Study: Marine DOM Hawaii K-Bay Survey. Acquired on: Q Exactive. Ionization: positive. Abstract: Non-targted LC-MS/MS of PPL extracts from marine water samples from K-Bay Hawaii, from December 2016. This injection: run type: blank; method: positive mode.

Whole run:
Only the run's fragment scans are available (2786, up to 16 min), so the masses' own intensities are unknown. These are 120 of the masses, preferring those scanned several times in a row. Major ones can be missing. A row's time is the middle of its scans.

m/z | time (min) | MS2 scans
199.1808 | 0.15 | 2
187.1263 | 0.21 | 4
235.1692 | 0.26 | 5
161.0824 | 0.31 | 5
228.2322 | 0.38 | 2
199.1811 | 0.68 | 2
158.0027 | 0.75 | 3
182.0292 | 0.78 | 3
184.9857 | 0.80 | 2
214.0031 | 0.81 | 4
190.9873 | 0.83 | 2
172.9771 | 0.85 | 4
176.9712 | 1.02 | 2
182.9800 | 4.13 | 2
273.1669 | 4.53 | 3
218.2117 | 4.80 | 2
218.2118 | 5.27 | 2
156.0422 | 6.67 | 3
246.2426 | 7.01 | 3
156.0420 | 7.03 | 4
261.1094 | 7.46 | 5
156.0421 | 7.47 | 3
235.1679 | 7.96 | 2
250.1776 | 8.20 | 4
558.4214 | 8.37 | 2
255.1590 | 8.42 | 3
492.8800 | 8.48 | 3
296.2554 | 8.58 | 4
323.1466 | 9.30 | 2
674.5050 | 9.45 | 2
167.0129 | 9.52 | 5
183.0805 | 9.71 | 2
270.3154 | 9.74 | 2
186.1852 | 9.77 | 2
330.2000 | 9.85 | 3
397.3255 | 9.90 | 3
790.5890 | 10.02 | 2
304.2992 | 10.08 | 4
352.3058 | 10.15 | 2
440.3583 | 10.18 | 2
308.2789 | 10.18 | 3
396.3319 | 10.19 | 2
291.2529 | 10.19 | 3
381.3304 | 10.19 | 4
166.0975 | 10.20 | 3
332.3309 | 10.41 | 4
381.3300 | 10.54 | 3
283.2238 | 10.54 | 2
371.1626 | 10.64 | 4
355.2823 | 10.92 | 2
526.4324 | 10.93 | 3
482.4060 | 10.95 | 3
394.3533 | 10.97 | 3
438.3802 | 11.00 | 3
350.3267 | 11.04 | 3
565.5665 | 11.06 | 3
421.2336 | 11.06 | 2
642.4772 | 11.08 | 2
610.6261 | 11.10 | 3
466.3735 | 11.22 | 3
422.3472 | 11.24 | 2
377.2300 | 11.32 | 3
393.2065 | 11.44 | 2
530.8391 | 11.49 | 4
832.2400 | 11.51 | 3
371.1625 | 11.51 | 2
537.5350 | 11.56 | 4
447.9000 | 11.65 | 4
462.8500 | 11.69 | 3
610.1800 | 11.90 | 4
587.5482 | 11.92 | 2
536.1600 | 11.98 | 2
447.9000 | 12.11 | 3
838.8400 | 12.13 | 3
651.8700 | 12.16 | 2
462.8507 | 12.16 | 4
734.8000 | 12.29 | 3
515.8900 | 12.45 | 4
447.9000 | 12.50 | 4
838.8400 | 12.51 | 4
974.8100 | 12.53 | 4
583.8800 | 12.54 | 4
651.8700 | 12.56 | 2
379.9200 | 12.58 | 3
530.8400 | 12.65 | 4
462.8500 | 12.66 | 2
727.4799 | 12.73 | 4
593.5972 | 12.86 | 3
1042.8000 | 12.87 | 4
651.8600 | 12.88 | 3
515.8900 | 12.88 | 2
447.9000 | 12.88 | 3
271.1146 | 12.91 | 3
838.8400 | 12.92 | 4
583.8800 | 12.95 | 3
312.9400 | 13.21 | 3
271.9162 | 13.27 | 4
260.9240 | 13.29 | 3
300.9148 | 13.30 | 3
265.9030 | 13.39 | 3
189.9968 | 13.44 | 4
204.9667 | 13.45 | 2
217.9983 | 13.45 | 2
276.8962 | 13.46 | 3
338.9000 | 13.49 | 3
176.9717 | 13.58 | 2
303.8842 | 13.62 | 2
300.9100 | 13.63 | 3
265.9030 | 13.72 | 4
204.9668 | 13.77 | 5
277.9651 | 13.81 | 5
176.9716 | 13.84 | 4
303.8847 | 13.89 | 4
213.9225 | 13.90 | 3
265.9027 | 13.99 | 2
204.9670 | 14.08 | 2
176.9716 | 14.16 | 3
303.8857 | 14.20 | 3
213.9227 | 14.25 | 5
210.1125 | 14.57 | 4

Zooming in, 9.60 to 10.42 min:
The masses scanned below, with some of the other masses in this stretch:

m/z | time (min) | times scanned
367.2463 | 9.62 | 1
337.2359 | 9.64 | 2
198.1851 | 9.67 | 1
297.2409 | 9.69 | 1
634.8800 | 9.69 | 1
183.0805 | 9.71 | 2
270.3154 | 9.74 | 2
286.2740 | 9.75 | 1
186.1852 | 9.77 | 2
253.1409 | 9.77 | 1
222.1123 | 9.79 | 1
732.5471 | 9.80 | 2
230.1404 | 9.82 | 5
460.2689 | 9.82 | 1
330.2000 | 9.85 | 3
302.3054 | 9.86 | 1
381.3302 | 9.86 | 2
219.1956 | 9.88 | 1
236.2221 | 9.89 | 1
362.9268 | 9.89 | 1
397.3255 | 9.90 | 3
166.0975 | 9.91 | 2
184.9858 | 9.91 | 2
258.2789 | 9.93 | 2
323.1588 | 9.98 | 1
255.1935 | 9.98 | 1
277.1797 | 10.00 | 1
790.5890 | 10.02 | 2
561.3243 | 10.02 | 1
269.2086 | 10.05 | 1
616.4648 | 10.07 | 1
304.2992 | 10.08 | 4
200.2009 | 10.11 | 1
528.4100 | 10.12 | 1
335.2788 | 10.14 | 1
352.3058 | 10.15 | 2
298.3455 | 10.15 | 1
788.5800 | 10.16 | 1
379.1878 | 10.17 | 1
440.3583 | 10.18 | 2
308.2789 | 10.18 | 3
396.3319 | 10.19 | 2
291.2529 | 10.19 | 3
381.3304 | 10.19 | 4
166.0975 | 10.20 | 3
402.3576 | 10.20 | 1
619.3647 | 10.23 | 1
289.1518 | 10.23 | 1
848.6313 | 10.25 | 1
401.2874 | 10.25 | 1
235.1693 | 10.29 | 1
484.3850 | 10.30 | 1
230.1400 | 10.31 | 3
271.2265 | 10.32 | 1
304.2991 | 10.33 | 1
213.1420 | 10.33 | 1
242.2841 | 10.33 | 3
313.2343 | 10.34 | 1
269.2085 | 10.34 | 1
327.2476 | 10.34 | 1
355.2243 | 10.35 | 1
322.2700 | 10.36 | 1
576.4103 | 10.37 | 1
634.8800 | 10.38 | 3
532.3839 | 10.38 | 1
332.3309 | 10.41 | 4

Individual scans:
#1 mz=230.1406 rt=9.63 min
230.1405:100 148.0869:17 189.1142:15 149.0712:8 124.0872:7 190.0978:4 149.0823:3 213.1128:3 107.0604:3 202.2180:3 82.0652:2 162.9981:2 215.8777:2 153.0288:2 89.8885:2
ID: Ion formula probably C12H16N5+. Estimated probability 0.81.
Fragment ions:
  82.0652: C5H8N+
  107.0604: C6H7N2+
  124.0872: C6H10N3+
  148.0869: C8H10N3+
  149.0823: C7H9N4+
  189.1142: C10H13N4+
  213.1128: C12H13N4+
  230.1405: precursor

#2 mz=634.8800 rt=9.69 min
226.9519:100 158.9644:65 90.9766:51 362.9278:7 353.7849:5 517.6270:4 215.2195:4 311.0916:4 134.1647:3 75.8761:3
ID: Likely salt cluster ion. Estimated probability 0.80.

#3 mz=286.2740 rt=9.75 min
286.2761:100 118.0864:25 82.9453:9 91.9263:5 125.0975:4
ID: Ion C17H36NO2+, likely [M+H]+ of C17H35NO2; structure open. Estimated probability 0.79.
Structure candidates, most likely first:
  DDAIP, CCCCCCCCCCCCOC(=O)C(C)N(C)C as [M+H]+: 0.17
  (2-dodecoxy-2-oxoethyl)-trimethylazanium, CCCCCCCCCCCCOC(=O)C[N+](C)(C)C as [M]+: 0.06
  other: 0.77
Fragment ions:
  118.0864: C5H12NO2+
  286.2761: precursor

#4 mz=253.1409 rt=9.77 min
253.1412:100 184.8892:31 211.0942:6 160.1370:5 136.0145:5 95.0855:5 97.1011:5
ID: The ion is C12H22NaO4+. This scan alone may not settle the call.

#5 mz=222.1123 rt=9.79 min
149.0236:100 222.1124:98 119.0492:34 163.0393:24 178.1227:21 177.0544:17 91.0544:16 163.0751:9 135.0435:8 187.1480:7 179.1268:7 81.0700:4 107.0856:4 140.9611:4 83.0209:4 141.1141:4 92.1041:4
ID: Ion formula probably C12H16NO3+. Estimated probability 0.69.
Fragment ions:
  81.0700: C6H9+
  91.0544: C7H7+
  107.0856: C8H11+
  119.0492: C8H7O+
  135.0435: C8H7O2+
  149.0236: C8H5O3+
  163.0393: C9H7O3+
  163.0751: C10H11O2+
  177.0544: C10H9O3+
  178.1227: C11H16NO+
  222.1124: precursor

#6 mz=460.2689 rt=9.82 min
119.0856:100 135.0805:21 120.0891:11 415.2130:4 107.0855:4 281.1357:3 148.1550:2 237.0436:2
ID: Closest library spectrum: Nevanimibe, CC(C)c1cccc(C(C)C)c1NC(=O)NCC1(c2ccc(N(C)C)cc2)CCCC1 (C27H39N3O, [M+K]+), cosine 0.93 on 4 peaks; too weak to name it. No formula scored well.

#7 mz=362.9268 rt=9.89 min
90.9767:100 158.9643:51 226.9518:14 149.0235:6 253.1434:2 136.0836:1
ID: Likely salt cluster ion. Estimated probability 0.94.

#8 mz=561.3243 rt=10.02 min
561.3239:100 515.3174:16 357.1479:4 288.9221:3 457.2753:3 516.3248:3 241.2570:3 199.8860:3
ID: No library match. Formula candidates: C35H45O6+ 0.09. Mass differences fit CH2O2 to 515.3174.

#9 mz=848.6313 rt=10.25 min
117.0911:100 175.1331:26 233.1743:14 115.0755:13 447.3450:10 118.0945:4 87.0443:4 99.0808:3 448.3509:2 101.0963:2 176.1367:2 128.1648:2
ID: [M+NH4]+ of C42H86O15, probably CC(O)COC(C)COC(C)COC(C)COC(C)COC(C)COC(C)COC(C)COC(C)COC(C)COC(C)COC(C)COC(C)COC(C)CO. Estimated probability 0.78.
Structure candidates for C42H86O15 [M+NH4]+, most likely first:
  CC(O)COC(C)COC(C)COC(C)COC(C)COC(C)COC(C)COC(C)COC(C)COC(C)COC(C)COC(C)COC(C)COC(C)CO: 0.78
  other: 0.22
Fragment ions:
  115.0755: C6H11O2+
  117.0911: C6H13O2+
  175.1331: C9H19O3+
  233.1743: C12H25O4+
  447.3450: C28H47O4+

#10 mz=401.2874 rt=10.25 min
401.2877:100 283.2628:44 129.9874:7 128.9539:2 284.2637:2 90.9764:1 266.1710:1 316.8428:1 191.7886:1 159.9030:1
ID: Ion formula probably C22H41O6+. This scan alone may not settle the call. Estimated probability 0.57.
Fragment ions:
  283.2628: C18H35O2+
  401.2877: precursor

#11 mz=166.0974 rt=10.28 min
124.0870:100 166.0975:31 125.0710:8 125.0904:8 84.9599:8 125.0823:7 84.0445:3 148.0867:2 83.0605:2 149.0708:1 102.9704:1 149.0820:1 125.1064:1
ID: Ion C8H12N3O+, likely [M+H]+ of C8H11N3O; structure open. Estimated probability 0.88.
Structure candidates for C8H11N3O [M+H]+, most likely first:
  N-(2,5-dimethylpyrimidin-4-yl)acetamide, CC(=O)Nc1nc(C)ncc1C (in silico): 0.09
  CC(=O)Nc1cnc(C)nc1C (in silico): 0.04
  CC(=O)Nc1nc(C)cnc1C (in silico): 0.04
  other: 0.83
Fragment ions:
  124.0870: C6H10N3+
  125.0710: C6H9N2O+
  166.0975: precursor

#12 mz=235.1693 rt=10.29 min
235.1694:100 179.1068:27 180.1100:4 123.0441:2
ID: [M+H]+ of C15H22O2, probably 3,5-Ditert-butyl-4-hydroxybenzaldehyde, CC(C)(C)c1cc(C=O)cc(C(C)(C)C)c1O. Estimated probability 0.82.
Structure candidates for C15H22O2 [M+H]+, most likely first:
  3,5-Ditert-butyl-4-hydroxybenzaldehyde, CC(C)(C)c1cc(C=O)cc(C(C)(C)C)c1O: 0.82
  3,5-Di-tert-butylsalicylaldehyde, CC(C)(C)c1cc(C=O)c(O)c(C(C)(C)C)c1: 0.05
  other: 0.13
Fragment ions:
  123.0441: C7H7O2+
  179.1068: C11H15O2+ (*c1cc(C=O)cc(C(C)(C)C)c1O)
  235.1694: precursor

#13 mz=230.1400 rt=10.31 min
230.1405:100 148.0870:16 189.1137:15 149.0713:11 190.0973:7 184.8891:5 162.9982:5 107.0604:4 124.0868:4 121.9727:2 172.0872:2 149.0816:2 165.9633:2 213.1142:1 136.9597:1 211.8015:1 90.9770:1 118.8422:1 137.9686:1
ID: Ion formula probably C12H16N5+. Estimated probability 0.81.
Fragment ions:
  107.0604: C6H7N2+
  124.0868: C6H10N3+
  148.0870: C8H10N3+
  149.0816: C7H9N4+
  172.0872: C10H10N3+
  189.1137: C10H13N4+
  213.1142: C12H13N4+
  230.1405: precursor

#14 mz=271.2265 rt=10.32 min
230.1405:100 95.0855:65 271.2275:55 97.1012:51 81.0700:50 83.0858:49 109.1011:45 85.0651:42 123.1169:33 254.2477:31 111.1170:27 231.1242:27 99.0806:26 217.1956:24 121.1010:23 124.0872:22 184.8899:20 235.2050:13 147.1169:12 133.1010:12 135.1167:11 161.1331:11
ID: Ion C16H31O3+, likely [M+H]+ of C16H30O3; structure open. Estimated probability 0.71.
Fragment ions:
  81.0700: C6H9+
  83.0858: C6H11+
  85.0651: C5H9O+
  95.0855: C7H11+
  97.1012: C7H13+
  99.0806: C6H11O+
  109.1011: C8H13+
  111.1170: C8H15+
  121.1010: C9H13+
  123.1169: C9H15+
  133.1010: C10H13+
  135.1167: C10H15+
  147.1169: C11H15+
  217.1956: C16H25+
  235.2050: C16H27O+
  271.2275: precursor

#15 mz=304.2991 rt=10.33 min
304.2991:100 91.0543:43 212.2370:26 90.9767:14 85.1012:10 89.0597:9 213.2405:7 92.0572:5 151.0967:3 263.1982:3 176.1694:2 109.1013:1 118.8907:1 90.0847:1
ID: Likely Benzododecinium, CCCCCCCCCCCC[N+](C)(C)Cc1ccccc1 or a close isomer (C21H38N, [M]+). Estimated probability 0.90. Likely class: Benzene and substituted derivatives. This scan alone may not settle the call.
Fragment ions:
  85.1012: C6H13+
  91.0543: C7H7+
  212.2370: C14H30N+
  304.2991: precursor

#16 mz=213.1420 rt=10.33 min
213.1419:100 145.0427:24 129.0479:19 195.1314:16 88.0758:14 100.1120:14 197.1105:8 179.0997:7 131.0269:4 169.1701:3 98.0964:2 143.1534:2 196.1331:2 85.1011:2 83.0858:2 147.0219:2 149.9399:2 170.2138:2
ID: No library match. No formula scored well. Mass differences fit H2O to 195.1314.

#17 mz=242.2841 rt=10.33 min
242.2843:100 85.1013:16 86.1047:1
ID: The ion is C16H36N+. Estimated probability 1.00. Likely class: Organonitrogen compounds.
Fragment ions:
  85.1013: C6H13+
  242.2843: precursor

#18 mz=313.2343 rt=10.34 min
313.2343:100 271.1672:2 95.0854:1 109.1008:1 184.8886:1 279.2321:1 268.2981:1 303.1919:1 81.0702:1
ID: The ion is C16H34NaO4+. This ion alone may not settle the call.

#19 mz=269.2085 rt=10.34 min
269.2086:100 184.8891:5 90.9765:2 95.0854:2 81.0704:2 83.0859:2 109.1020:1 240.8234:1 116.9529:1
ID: Ion formula probably C14H30NaO3+. This ion alone may not settle the call.

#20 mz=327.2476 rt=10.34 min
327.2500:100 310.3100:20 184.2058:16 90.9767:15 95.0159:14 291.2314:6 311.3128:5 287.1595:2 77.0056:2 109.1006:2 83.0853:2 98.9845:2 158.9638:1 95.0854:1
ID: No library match. No formula scored well.

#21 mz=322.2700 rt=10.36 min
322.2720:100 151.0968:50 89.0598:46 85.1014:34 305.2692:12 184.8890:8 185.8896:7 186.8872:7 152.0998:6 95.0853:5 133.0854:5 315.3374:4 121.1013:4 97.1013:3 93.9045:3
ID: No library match. No formula scored well.

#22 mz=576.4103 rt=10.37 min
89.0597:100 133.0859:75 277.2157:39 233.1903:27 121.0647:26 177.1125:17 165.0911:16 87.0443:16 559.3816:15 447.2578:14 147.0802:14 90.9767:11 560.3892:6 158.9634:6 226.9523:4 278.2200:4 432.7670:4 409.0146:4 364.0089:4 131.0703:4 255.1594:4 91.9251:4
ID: Tentatively Anapoe-X-114, CC(C)(C)CC(C)(C)c1ccc(OCCOCCOCCOCCOCCOCCOCCOCCO)cc1 (C30H54O9, [M+NH4]+). Estimated probability 0.51.
Structure candidates for C30H54O9 [M+NH4]+, most likely first:
  Anapoe-X-114, CC(C)(C)CC(C)(C)c1ccc(OCCOCCOCCOCCOCCOCCOCCOCCO)cc1: 0.51
  CCCCCCCCc1ccc(OCCOCCOCCOCCOCCOCCOCCOCCO)cc1: 0.11
  other: 0.38
Fragment ions:
  87.0443: C4H7O2+
  89.0597: C4H9O2+
  121.0647: C8H9O+
  133.0859: C6H13O3+
  147.0802: C10H11O+
  165.0911: C10H13O2+
  177.1125: C8H17O4+
  233.1903: C16H25O+
  277.2157: C18H29O2+
  447.2578: C22H39O9+
  559.3816: C30H55O9+

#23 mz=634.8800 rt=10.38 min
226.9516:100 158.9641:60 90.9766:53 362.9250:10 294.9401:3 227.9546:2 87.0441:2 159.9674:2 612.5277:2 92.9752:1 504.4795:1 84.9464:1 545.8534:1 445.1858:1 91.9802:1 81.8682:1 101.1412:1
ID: Likely salt cluster ion. Estimated probability 0.80.

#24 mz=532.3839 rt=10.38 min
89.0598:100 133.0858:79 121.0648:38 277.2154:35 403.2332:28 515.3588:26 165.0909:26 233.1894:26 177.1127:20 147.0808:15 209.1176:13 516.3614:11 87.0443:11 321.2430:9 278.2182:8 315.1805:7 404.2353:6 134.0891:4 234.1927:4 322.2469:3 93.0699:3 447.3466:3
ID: [M+NH4]+ of C28H50O8, probably CC(C)(C)CC(C)(C)c1ccc(OCCOCCOCCOCCOCCOCCOCCO)cc1. Estimated probability 0.77.
Structure candidates for C28H50O8 [M+NH4]+, most likely first:
  CC(C)(C)CC(C)(C)c1ccc(OCCOCCOCCOCCOCCOCCOCCO)cc1: 0.77
  other: 0.23
Fragment ions:
  87.0443: C4H7O2+
  121.0648: C8H9O+
  147.0808: C10H11O+
  165.0909: C10H13O2+
  209.1176: C12H17O3+
  233.1894: C16H25O+ (*CCOc1ccc(C(C)(C)CC(C)(C)C)cc1)
  277.2154: C18H29O2+ (*CCOCCOc1ccc(C(C)(C)CC(C)(C)C)cc1)
  315.1805: C16H27O6+
  403.2332: C20H35O8+ (*c1ccc(OCCOCCOCCOCCOCCOCCOCCO)cc1)
  515.3588: C28H51O8+

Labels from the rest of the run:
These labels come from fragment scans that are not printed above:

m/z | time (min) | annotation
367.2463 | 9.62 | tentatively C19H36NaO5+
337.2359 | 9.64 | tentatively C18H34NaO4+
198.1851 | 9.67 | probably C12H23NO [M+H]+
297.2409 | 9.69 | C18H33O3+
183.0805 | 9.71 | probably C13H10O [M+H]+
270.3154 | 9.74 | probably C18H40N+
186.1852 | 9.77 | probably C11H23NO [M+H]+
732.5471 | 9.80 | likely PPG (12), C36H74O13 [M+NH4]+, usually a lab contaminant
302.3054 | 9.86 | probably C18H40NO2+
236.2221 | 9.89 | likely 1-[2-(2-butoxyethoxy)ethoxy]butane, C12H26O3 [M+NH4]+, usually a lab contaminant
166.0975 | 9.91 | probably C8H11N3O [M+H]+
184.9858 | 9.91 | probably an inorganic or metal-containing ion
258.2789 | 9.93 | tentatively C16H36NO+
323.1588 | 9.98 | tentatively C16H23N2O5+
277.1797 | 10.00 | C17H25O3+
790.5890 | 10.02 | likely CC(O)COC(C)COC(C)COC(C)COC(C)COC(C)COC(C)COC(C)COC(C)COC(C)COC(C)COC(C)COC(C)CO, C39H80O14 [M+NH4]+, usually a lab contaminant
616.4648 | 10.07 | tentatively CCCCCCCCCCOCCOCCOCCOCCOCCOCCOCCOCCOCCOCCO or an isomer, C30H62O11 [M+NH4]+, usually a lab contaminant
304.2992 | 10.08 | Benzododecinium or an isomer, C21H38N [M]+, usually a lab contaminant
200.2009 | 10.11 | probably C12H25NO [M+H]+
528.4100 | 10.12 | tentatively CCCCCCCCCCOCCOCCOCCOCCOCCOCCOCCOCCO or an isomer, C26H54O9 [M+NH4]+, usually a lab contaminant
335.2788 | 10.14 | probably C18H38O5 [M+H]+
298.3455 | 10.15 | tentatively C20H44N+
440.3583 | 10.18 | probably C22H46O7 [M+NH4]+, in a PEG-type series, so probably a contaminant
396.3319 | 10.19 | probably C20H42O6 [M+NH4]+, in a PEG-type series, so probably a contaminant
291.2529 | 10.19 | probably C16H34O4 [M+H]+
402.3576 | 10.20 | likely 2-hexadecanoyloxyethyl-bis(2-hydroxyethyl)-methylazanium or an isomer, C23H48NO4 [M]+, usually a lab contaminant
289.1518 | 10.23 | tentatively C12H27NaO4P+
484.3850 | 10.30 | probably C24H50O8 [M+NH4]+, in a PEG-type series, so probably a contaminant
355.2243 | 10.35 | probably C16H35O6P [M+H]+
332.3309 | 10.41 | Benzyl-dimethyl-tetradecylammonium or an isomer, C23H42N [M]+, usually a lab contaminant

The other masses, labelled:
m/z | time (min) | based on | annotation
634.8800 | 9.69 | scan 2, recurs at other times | probably a salt cluster ion (perhaps background, or a peak's tail)
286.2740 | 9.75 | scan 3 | probably C17H35NO2 [M+H]+
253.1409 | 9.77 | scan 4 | probably C12H22NaO4+
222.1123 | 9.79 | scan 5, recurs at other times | tentatively C12H16NO3+ (perhaps background, or a peak's tail)
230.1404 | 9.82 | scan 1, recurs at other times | tentatively C12H16N5+ (perhaps background, or a peak's tail)
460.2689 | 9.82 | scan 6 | unknown
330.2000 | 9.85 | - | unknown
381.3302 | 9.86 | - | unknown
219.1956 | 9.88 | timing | probably [M+H]+ of the molecule that gives 236.2221 (likely 1-[2-(2-butoxyethoxy)ethoxy]butane), usually a lab contaminant
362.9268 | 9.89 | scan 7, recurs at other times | probably a salt cluster ion (perhaps background, or a peak's tail)
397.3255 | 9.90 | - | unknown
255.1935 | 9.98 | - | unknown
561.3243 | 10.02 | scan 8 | unknown
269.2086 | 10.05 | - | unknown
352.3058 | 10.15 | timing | probably [M+NH4]+ of the molecule that gives 335.2788 (C18H38O5)
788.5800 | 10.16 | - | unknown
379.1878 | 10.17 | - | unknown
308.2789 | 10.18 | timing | probably [M+NH4]+ of the molecule that gives 291.2529 (C16H34O4)
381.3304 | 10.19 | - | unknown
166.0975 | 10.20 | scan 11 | probably C8H11N3O [M+H]+
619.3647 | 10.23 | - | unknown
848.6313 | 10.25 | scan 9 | likely CC(O)COC(C)COC(C)COC(C)COC(C)COC(C)COC(C)COC(C)COC(C)COC(C)COC(C)COC(C)COC(C)COC(C)CO, C42H86O15 [M+NH4]+, usually a lab contaminant
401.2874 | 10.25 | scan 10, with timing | tentatively C22H41O6+, though it may just be [M+Na]+ of the molecule that gives 396.3319 (C20H42O6)
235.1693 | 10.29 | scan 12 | likely 3,5-Ditert-butyl-4-hydroxybenzaldehyde, C15H22O2 [M+H]+, usually a lab contaminant
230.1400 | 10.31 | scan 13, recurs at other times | tentatively C12H16N5+ (perhaps background, or a peak's tail)
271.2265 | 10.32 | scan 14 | probably C16H30O3 [M+H]+
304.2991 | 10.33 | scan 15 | likely Benzododecinium or an isomer, C21H38N [M]+, usually a lab contaminant
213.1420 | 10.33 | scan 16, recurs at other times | unknown (perhaps background, or a peak's tail)
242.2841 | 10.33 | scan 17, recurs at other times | C16H36N+ (perhaps background, or a peak's tail)
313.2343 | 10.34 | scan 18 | probably C16H34NaO4+
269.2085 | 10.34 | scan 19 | tentatively C14H30NaO3+
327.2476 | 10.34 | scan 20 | unknown
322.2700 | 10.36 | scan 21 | unknown
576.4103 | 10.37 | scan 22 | tentatively Anapoe-X-114, C30H54O9 [M+NH4]+, usually a lab contaminant
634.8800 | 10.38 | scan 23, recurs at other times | probably a salt cluster ion (perhaps background, or a peak's tail)
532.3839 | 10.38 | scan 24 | likely CC(C)(C)CC(C)(C)c1ccc(OCCOCCOCCOCCOCCOCCOCCO)cc1, C28H50O8 [M+NH4]+, usually a lab contaminant

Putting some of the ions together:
- At 9.89 min, 2 masses probably come from one molecule, likely 1-[2-(2-butoxyethoxy)ethoxy]butane (C12H26O3), usually a lab contaminant: 236.2221 [M+NH4]+ and 219.1956 [M+H]+.
- At 10.14 min, 2 masses probably come from one molecule, C18H38O5: 335.2788 [M+H]+ and 352.3058 [M+NH4]+.
- At 10.19 min, 2 masses probably come from one molecule, C16H34O4: 291.2529 [M+H]+ and 308.2789 [M+NH4]+.